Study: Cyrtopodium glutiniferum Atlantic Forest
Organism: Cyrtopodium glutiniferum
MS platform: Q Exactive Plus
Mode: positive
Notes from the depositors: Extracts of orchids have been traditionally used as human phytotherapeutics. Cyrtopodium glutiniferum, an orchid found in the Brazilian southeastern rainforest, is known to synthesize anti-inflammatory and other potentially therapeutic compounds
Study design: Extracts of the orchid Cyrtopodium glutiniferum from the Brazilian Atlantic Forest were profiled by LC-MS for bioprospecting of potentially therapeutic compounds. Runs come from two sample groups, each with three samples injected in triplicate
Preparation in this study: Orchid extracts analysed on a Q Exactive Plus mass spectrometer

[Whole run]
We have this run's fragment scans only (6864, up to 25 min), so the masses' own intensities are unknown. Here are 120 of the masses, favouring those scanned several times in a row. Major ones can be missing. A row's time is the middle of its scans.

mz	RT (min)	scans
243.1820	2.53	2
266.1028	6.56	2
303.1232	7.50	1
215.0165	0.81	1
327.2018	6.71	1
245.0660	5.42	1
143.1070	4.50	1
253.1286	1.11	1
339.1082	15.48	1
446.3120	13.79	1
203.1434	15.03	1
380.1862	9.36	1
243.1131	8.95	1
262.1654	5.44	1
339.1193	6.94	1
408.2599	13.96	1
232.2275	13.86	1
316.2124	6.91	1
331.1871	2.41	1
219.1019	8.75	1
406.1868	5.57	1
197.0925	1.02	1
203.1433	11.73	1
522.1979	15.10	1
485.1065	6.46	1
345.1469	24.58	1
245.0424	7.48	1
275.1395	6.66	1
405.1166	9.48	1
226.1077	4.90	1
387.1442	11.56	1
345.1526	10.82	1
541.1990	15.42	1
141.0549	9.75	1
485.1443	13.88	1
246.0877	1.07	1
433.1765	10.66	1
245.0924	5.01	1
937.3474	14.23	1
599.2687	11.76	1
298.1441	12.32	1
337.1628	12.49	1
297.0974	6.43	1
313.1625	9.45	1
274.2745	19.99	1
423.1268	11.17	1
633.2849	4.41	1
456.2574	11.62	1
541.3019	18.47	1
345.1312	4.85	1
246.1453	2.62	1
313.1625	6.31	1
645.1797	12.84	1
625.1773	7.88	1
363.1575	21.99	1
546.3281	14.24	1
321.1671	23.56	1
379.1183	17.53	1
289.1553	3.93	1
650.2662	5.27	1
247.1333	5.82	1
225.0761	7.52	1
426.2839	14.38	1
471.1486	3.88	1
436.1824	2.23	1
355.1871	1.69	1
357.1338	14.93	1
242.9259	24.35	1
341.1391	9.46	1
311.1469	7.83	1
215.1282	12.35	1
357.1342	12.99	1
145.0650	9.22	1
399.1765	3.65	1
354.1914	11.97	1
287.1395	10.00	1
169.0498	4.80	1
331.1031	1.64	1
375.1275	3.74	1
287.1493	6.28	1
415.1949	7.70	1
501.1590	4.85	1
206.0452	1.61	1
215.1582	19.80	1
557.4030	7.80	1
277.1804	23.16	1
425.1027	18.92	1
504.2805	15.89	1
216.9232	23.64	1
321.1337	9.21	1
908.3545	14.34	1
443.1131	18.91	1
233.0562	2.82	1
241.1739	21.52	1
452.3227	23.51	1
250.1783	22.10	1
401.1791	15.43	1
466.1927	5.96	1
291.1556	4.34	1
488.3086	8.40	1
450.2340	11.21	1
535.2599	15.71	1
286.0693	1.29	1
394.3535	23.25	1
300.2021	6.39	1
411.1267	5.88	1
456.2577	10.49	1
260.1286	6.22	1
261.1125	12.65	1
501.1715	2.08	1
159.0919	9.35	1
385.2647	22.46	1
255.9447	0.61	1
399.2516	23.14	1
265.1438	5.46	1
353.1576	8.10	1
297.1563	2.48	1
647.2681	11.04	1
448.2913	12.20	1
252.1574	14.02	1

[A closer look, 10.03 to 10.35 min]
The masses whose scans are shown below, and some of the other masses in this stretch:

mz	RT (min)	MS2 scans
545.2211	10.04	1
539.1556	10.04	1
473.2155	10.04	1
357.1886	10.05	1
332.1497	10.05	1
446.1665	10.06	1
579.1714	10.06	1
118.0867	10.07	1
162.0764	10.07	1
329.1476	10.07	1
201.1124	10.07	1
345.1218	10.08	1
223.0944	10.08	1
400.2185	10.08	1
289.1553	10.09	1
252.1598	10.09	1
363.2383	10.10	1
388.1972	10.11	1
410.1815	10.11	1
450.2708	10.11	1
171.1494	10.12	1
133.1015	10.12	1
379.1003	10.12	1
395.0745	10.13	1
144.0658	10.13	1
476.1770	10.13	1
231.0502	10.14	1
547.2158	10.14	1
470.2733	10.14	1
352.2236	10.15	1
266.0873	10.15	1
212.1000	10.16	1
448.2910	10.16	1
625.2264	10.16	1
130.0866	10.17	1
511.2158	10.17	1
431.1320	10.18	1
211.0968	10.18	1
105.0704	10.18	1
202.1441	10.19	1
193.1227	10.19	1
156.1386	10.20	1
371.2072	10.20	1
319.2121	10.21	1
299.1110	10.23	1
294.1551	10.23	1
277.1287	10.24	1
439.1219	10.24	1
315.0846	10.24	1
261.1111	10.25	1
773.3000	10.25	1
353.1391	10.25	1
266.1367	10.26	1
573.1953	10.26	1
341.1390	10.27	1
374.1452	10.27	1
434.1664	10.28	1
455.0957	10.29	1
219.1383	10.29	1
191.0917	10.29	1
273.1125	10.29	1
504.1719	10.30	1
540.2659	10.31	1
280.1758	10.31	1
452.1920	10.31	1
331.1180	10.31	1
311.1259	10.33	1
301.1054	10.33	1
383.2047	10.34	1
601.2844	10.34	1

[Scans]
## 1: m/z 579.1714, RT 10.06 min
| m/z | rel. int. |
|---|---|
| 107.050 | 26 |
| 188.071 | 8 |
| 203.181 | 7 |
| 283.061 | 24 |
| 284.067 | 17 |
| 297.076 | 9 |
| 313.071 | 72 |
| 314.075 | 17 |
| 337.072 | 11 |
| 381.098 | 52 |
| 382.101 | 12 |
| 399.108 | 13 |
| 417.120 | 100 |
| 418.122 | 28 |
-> Fragment formulas: 417.120 C21H21O9+, 337.072 C19H13O6+, 313.071 C17H13O6+, 283.061 C16H11O5+, 203.181 C15H23+, 107.050 C7H7O+. [M+H]+ of C27H30O14; probably CC1OC(Oc2cc(O)c3c(=O)cc(-c4ccc(O)cc4)oc3c2C2OC(CO)C(O)C(O)C2O)C(O)C(O)C1O or a near isomer. Likely class: Flavonoids.

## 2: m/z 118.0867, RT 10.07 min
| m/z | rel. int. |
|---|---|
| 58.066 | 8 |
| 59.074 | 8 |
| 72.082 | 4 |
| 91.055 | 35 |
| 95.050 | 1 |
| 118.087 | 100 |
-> Peaks explained: 72.082 C4H10N+, 58.066 C3H8N+. The ion is C5H12NO2+.

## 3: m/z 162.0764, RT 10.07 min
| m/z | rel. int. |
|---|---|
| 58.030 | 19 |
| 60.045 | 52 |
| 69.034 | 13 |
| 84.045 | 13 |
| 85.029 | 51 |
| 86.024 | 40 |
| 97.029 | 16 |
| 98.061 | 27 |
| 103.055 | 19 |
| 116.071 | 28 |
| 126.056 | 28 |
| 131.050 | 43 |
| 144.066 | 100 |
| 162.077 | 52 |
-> Peaks explained: 144.066 C6H10NO3+, 126.056 C6H8NO2+, 116.071 C5H10NO2+, 86.024 C3H4NO2+, 85.029 C4H5O2+, 60.045 C2H6NO+. The ion is C6H12NO4+.
Chance of each structure:
- 0.11 2-amino-3,4,5,6-tetrahydroxyhexanal, NC(C=O)C(O)C(O)C(O)CO as [M+H-H2O]+
- 0.05 Glucosamine, NC1C(O)OC(CO)C(O)C1O as [M+H-H2O]+
- 0.03 3-amino-2,3-dideoxy-scyllo-inosose, NC1CC(=O)C(O)C(O)C1O as [M+H]+
- 0.81 not listed

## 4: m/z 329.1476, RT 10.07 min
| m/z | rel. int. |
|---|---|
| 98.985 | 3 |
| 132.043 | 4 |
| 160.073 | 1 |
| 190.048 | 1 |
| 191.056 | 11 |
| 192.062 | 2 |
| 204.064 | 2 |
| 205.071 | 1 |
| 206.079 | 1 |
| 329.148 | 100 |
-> Ion formula probably C16H22N2NaO4+.

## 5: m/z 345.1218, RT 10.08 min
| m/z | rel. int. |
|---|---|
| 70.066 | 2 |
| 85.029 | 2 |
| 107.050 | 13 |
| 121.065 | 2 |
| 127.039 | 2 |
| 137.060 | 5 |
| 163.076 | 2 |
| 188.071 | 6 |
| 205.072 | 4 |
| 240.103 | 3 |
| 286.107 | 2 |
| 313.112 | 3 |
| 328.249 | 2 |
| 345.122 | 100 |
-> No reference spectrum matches. Ranked ion formulas (unconfirmed): C14H22N2O6P+, score 0.27. Small ions: 127.039 C6H7O3+, 107.050 C7H7O+, 85.029 C4H5O2+, 70.066 C4H8N+.

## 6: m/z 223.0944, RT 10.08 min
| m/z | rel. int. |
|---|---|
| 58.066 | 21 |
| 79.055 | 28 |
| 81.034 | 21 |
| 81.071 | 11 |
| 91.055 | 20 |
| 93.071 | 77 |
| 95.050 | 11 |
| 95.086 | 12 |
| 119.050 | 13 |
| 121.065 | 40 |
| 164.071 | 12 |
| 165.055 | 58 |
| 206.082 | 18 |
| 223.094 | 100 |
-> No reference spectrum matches. No confident formula. Small ions: 95.086 C7H11+, 93.071 C7H9+, 81.071 C6H9+, 81.034 C5H5O+, 79.055 C6H7+.

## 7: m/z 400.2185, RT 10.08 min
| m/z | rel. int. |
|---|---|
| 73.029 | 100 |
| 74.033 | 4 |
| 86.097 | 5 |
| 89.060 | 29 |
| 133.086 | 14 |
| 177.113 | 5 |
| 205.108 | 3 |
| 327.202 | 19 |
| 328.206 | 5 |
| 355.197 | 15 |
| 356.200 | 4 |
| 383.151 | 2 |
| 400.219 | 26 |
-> Assigned ions: 89.060 C4H9O2+, 73.029 C3H5O2+. Ion formula probably C16H34NO10+.
Chance of each structure for C16H30O10 [M+NH4]+:
- 0.38 O=C(O)CCOCCOCCOCCOCCOCCOCCC(=O)O
- 0.03 O=COCCOCCOCCOCCOCCOCCOCCOC=O (in silico)
- 0.59 not listed

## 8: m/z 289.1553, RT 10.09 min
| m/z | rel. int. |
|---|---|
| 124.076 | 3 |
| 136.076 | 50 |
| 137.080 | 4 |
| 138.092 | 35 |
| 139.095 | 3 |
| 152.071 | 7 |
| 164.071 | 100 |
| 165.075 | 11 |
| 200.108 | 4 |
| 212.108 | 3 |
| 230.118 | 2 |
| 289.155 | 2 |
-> Assigned product ions: 164.071 C9H10NO2+, 138.092 C8H12NO+, 136.076 C8H10NO+. The ion is C16H21N2O3+.

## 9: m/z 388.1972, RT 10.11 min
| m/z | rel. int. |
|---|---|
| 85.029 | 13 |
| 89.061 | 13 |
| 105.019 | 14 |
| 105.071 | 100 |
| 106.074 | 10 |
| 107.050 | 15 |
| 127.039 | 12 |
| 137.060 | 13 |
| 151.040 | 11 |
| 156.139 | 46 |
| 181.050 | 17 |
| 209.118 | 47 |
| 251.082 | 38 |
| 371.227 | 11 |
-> Fragments: 209.118 C12H17O3+, 156.139 C9H18NO+, 105.071 C8H9+. The ion is C18H30NO8+.

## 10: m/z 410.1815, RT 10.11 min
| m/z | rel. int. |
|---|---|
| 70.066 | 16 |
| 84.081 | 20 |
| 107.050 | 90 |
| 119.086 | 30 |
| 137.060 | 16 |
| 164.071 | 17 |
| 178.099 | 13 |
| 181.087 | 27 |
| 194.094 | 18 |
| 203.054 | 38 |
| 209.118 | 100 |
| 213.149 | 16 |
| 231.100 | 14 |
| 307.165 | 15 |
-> Ion C20H28NO8+, likely [M+NH4]+ of C20H24O8; structure open. This scan alone may not settle the call.

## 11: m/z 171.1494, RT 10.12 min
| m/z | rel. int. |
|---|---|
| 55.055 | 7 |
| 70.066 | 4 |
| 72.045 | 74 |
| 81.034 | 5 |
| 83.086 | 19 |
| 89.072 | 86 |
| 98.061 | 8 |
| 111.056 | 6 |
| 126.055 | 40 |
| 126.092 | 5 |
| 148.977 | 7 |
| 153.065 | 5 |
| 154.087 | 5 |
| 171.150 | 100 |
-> Fragments: 126.092 C7H12NO+, 98.061 C5H8NO+, 89.072 C3H9N2O+, 83.086 C6H11+, 72.045 C3H6NO+, 55.055 C4H7+. Ion C9H19N2O+, likely [M+H]+ of C9H18N2O; structure open.
Chance of each structure for C9H18N2O [M+H]+:
- 0.20 3-Cyclohexyl-1,1-dimethylurea, CN(C)C(=O)NC1CCCCC1
- 0.80 not listed

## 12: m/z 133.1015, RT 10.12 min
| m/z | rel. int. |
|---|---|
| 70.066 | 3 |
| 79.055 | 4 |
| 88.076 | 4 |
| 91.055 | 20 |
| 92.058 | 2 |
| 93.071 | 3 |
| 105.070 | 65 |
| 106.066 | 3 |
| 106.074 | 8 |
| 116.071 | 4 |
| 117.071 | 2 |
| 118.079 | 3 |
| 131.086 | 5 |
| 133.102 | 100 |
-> Fragments: 105.070 C8H9+, 93.071 C7H9+, 91.055 C7H7+, 79.055 C6H7+. The ion is C10H13+. Likely class: Benzene and substituted derivatives.

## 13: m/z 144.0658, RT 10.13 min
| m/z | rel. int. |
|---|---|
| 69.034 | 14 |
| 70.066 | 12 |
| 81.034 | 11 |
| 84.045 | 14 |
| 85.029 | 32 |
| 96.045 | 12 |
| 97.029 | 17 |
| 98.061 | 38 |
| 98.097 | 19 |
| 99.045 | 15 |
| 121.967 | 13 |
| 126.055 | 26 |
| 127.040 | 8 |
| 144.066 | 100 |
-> Assigned product ions: 126.055 C6H8NO2+, 98.061 C5H8NO+, 97.029 C5H5O2+, 85.029 C4H5O2+. The ion is C6H10NO3+.

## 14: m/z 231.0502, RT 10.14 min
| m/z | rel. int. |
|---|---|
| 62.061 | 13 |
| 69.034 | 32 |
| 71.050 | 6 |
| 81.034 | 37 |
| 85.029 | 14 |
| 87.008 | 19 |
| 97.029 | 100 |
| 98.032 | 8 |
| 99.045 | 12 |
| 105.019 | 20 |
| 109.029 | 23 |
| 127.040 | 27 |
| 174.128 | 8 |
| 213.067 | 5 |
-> Fragment formulas: 127.040 C6H7O3+, 109.029 C6H5O2+, 105.019 C3H5O4+, 97.029 C5H5O2+, 81.034 C5H5O+, 69.034 C4H5O+. The ion is C9H11O7+.
Chance of each structure:
- 0.12 O=C(O)CC(=O)OCC1OC(O)C(O)C(O)C1O as [M+H-2H2O]+
- 0.07 O=C(O)CC(=O)OC1C(O)C(O)OC(CO)C1O as [M+H-2H2O]+
- 0.05 O=C1CC(=O)OC2C(O)C(O)OC(CO1)C2O as [M+H-H2O]+
- 0.76 not listed

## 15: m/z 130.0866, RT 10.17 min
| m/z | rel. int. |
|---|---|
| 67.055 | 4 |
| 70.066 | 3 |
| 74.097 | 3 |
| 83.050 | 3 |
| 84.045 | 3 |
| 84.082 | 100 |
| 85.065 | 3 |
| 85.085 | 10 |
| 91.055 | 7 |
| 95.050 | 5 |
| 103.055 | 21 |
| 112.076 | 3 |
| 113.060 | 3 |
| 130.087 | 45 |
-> Assigned ions: 95.050 C6H7O+, 84.082 C5H10N+. Ion C6H12NO2+, likely [M+H]+ of C6H11NO2; structure open.

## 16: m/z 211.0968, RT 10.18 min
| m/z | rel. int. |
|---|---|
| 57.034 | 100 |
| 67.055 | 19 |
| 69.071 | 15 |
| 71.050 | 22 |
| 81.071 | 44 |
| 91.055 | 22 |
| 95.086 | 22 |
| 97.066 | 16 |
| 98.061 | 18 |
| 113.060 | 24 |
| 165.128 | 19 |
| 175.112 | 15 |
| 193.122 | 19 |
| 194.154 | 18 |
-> Assigned product ions: 113.060 C6H9O2+, 95.086 C7H11+, 91.055 C7H7+, 81.071 C6H9+, 71.050 C4H7O+, 57.034 C3H5O+. The ion is C11H15O4+.

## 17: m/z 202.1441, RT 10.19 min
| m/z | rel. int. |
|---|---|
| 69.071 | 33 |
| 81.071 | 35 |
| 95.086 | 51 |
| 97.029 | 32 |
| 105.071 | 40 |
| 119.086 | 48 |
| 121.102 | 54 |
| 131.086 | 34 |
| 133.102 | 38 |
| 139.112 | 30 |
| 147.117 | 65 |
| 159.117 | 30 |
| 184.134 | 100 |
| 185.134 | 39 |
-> Assigned ions: 184.134 C10H18NO2+, 121.102 C9H13+. The ion is C10H20NO3+.

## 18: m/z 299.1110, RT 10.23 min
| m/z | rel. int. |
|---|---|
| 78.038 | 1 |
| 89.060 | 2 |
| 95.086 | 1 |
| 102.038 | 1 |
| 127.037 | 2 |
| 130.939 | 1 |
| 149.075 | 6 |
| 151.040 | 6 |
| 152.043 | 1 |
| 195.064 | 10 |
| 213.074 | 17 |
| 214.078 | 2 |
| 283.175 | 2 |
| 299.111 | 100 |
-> Fragment formulas: 213.074 C8H14NaO5+, 195.064 C8H12NaO4+. Ion C12H20NaO7+, likely [M+Na]+ of C12H20O7; structure open.
Chance of each structure for C12H20O7 [M+Na]+:
- 0.37 3R-[3R-(3R-Hydroxybutyryloxy)-butyryloxy)buteric acid, CC(O)CC(=O)OC(C)CC(=O)OC(C)CC(=O)O
- 0.63 not listed

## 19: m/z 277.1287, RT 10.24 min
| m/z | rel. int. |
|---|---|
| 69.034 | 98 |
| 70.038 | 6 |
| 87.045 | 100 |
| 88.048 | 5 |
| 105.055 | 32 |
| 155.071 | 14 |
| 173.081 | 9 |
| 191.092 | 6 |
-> Elutes with scan 18, and the two masses fit one molecule, C12H20O7, as [M+Na]+ there and [M+H]+ here. Peaks explained: 105.055 C4H9O3+, 87.045 C4H7O2+, 69.034 C4H5O+. [M+H]+ of C12H20O7, probably 3R-[3R-(3R-Hydroxybutyryloxy)-butyryloxy)buteric acid, CC(O)CC(=O)OC(C)CC(=O)OC(C)CC(=O)O.
Chance of each structure for C12H20O7 [M+H]+:
- 0.76 3R-[3R-(3R-Hydroxybutyryloxy)-butyryloxy)buteric acid, CC(O)CC(=O)OC(C)CC(=O)OC(C)CC(=O)O
- 0.24 not listed

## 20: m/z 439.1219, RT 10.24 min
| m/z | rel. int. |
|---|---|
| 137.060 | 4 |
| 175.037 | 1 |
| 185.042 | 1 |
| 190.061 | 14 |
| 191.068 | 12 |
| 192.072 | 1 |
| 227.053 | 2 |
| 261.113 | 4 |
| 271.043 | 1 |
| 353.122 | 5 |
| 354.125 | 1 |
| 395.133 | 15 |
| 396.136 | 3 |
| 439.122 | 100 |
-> Assigned ions: 395.133 C17H24NaO9+, 353.122 C15H22NaO8+, 191.068 C9H12NaO3+. Ion C18H24NaO11+, likely [M+Na]+ of C18H24O11; structure open.
Chance of each structure for C18H24O11 [M+Na]+:
- 0.15 COc1cc(C)cc(OC)c1OC1OC(COC(=O)CC(=O)O)C(O)C(O)C1O (in silico)
- 0.03 COc1cc(CCO)ccc1OC1OC(COC(=O)CC(=O)O)C(O)C(O)C1O (in silico)
- 0.82 not listed

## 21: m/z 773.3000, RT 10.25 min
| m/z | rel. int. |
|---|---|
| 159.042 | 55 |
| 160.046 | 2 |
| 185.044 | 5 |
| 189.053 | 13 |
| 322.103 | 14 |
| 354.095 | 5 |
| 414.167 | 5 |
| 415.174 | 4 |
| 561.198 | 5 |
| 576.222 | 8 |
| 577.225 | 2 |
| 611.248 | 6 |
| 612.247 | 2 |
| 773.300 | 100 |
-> Fragment formulas: 611.248 C31H40NaO11+, 189.053 C9H10NaO3+, 185.044 C6H10NaO5+, 159.042 C8H8NaO2+. Ion C37H50NaO16+, likely [M+Na]+ of C37H50O16; structure open.

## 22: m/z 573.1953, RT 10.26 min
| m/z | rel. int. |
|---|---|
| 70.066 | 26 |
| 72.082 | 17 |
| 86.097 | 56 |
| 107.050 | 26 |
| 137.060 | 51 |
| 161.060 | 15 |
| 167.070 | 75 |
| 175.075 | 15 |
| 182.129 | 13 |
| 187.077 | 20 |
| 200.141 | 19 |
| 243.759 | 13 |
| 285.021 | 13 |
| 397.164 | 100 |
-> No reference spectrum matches. No confident formula. Losses from the precursor: C6H8O6 to 397.164. Small ions: 107.050 C7H7O+, 86.097 C5H12N+, 70.066 C4H8N+. Commonly read as 86.097 (leucine or isoleucine immonium), 70.066 (proline immonium), though other structures fit.

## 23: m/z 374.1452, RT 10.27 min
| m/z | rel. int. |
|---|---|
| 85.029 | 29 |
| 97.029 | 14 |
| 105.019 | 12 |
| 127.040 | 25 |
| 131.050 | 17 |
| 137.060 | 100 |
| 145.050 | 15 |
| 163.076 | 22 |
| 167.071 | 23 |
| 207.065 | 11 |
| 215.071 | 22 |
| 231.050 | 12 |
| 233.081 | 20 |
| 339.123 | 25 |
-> Assigned product ions: 167.071 C9H11O3+, 137.060 C8H9O2+, 127.040 C6H7O3+, 85.029 C4H5O2+. Ion C16H24NO9+, likely [M+NH4]+ of C16H20O9; structure open.

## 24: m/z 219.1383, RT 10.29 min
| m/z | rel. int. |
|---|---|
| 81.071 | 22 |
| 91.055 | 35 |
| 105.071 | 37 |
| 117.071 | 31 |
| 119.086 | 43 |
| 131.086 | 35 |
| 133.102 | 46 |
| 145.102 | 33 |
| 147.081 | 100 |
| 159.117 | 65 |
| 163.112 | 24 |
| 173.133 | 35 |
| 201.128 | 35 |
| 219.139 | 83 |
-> Peaks explained: 173.133 C13H17+, 159.117 C12H15+, 147.081 C10H11O+, 133.102 C10H13+, 119.086 C9H11+, 105.071 C8H9+. The ion is C14H19O2+.

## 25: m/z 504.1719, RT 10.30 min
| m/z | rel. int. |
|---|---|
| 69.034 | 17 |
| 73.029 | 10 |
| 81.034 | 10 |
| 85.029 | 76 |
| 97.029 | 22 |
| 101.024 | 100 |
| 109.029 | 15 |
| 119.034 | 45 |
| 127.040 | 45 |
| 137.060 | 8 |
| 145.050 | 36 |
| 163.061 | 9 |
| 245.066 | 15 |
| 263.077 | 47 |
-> Peaks explained: 263.077 C10H15O8+, 119.034 C4H7O4+, 101.024 C4H5O3+, 85.029 C4H5O2+. Ion C21H30NO13+, likely [M+NH4]+ of C21H26O13; structure open.

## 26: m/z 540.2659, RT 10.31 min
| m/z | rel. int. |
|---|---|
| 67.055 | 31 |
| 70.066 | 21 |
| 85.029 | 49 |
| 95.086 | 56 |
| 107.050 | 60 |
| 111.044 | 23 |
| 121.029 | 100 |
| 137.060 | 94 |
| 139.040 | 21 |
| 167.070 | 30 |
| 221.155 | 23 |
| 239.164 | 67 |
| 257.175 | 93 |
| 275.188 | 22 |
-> Ion formula probably C23H42NO13+. This ion alone may not settle the call.

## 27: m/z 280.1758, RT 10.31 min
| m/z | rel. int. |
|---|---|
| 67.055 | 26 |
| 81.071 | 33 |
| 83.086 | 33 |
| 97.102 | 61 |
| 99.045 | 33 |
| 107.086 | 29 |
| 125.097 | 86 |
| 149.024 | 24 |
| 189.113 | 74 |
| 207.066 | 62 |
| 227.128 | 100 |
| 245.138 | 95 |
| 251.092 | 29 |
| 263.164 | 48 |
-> Fragment formulas: 227.128 C12H19O4+, 189.113 C9H17O4+, 125.097 C8H13O+, 97.102 C7H13+. Tentatively the lipid MG 9:1;O2 (C12H22O6, [M+NH4]+).

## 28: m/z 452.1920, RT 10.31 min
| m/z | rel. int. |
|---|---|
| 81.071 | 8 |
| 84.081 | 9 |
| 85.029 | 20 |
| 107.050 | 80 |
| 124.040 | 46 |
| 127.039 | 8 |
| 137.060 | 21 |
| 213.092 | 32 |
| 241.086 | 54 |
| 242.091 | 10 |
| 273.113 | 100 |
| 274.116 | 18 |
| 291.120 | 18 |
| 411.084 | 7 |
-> Fragment formulas: 273.113 C16H17O4+, 213.092 C14H13O2+, 107.050 C7H7O+. The ion is C22H30NO9+.

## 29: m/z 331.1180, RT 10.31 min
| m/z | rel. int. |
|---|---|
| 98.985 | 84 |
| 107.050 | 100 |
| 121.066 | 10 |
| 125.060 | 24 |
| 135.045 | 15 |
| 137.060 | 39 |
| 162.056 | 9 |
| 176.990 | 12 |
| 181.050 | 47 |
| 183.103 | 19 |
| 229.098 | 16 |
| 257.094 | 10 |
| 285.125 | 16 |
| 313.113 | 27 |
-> Assigned product ions: 181.050 C9H9O4+, 137.060 C8H9O2+, 125.060 C7H9O2+, 107.050 C7H7O+. The ion is C18H19O6+.
Chance of each structure for C18H18O6 [M+H]+:
- 0.19 COc1ccc(C2COc3c(C)c(O)c(C)c(O)c3C2=O)c(O)c1
- 0.15 COc1ccc(C2Oc3cc(OC)cc(OC)c3C(=O)C2O)cc1
- 0.10 Smilachromanone, COc1cc2c(c(O)c1C)C(=O)C(O)(Cc1ccc(O)cc1)CO2
- 0.56 not listed

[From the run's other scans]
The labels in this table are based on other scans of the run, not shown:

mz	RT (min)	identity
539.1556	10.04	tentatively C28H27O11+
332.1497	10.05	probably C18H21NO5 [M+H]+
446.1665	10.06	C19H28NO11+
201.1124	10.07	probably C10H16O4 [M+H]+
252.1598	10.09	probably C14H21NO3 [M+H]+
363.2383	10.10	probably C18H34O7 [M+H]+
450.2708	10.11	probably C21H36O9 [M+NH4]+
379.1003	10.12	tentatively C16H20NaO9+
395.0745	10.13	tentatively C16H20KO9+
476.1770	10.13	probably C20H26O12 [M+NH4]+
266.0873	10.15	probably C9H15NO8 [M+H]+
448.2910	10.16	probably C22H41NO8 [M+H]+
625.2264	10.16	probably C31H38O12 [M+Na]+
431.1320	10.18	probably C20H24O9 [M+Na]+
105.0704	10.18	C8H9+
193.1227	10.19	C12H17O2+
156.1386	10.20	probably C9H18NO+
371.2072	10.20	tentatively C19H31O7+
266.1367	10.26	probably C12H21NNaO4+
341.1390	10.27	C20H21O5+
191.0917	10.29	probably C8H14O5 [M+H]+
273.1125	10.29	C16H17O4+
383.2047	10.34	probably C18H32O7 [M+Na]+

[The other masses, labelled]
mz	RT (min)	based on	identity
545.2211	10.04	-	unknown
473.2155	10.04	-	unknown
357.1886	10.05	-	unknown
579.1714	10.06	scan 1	likely CC1OC(Oc2cc(O)c3c(=O)cc(-c4ccc(O)cc4)oc3c2C2OC(CO)C(O)C(O)C2O)C(O)C(O)C1O or an isomer, C27H30O14 [M+H]+
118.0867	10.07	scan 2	probably C5H12NO2+
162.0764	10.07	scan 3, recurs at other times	C6H12NO4+ (perhaps background, or a peak's tail)
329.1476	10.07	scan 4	tentatively C16H22N2NaO4+
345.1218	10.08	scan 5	unknown
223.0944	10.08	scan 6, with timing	probably [M+Na]+ of the molecule that gives 201.1124 (C10H16O4)
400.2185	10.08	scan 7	tentatively C16H34NO10+
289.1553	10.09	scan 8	C16H21N2O3+
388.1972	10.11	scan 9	C18H30NO8+
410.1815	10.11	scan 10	probably C20H24O8 [M+NH4]+
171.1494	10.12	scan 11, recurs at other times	probably C9H18N2O [M+H]+ (perhaps background, or a peak's tail)
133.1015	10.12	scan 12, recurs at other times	C10H13+ (perhaps background, or a peak's tail)
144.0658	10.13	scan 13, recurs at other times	C6H10NO3+ (perhaps background, or a peak's tail)
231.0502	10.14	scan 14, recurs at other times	C9H11O7+ (perhaps background, or a peak's tail)
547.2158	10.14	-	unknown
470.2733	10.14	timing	probably [M+Na]+ of the molecule that gives 448.2910 (C22H41NO8)
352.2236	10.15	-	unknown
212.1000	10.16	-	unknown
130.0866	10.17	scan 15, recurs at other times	probably C6H11NO2 [M+H]+ (perhaps background, or a peak's tail)
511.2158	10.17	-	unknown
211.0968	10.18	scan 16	C11H15O4+
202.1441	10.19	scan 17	C10H20NO3+
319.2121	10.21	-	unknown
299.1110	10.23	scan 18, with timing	probably [M+Na]+ of the molecule that gives 277.1287 (C12H20O7)
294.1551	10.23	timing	probably [M+NH4]+ of the molecule that gives 277.1287 (C12H20O7)
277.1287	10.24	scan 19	likely 3R-[3R-(3R-Hydroxybutyryloxy)-butyryloxy)buteric acid, C12H20O7 [M+H]+
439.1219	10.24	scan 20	probably C18H24O11 [M+Na]+
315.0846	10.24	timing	probably [M+K]+ of the molecule that gives 277.1287 (C12H20O7)
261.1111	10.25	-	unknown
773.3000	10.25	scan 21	probably C37H50O16 [M+Na]+
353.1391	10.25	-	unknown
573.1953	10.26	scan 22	unknown
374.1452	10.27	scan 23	probably C16H20O9 [M+NH4]+
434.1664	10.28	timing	probably [M+NH4]+ of the molecule that gives 439.1219 (C18H24O11)
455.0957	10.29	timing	probably [M+K]+ of the molecule that gives 439.1219 (C18H24O11)
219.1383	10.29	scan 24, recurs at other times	C14H19O2+ (perhaps background, or a peak's tail)
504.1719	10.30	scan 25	probably C21H26O13 [M+NH4]+
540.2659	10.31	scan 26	tentatively C23H42NO13+
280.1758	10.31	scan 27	tentatively MG 9:1;O2, C12H22O6 [M+NH4]+
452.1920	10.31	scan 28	C22H30NO9+
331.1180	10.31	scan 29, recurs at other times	C18H19O6+ (perhaps background, or a peak's tail)
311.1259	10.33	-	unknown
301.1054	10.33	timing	probably [M+K]+ of the molecule that gives 280.1758 (tentatively MG 9:1;O2)
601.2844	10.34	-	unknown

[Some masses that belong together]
- At 10.07 min, 2 masses probably come from one molecule, C10H16O4: 201.1124 [M+H]+ and 223.0944 [M+Na]+.
- At 10.16 min, 2 masses probably come from one molecule, C22H41NO8: 448.2910 [M+H]+ and 470.2733 [M+Na]+.
- At 10.24 min, 4 masses probably come from one molecule, likely 3R-[3R-(3R-Hydroxybutyryloxy)-butyryloxy)buteric acid (C12H20O7): 277.1287 [M+H]+, 299.1110 [M+Na]+, 294.1551 [M+NH4]+ and 315.0846 [M+K]+.
- At 10.24 min, 3 masses probably come from one molecule, C18H24O11: 439.1219 [M+Na]+, 434.1664 [M+NH4]+ and 455.0957 [M+K]+.
- At 10.31 min, 2 masses probably come from one molecule, tentatively MG 9:1;O2 (C12H22O6): 280.1758 [M+NH4]+ and 301.1054 [M+K]+.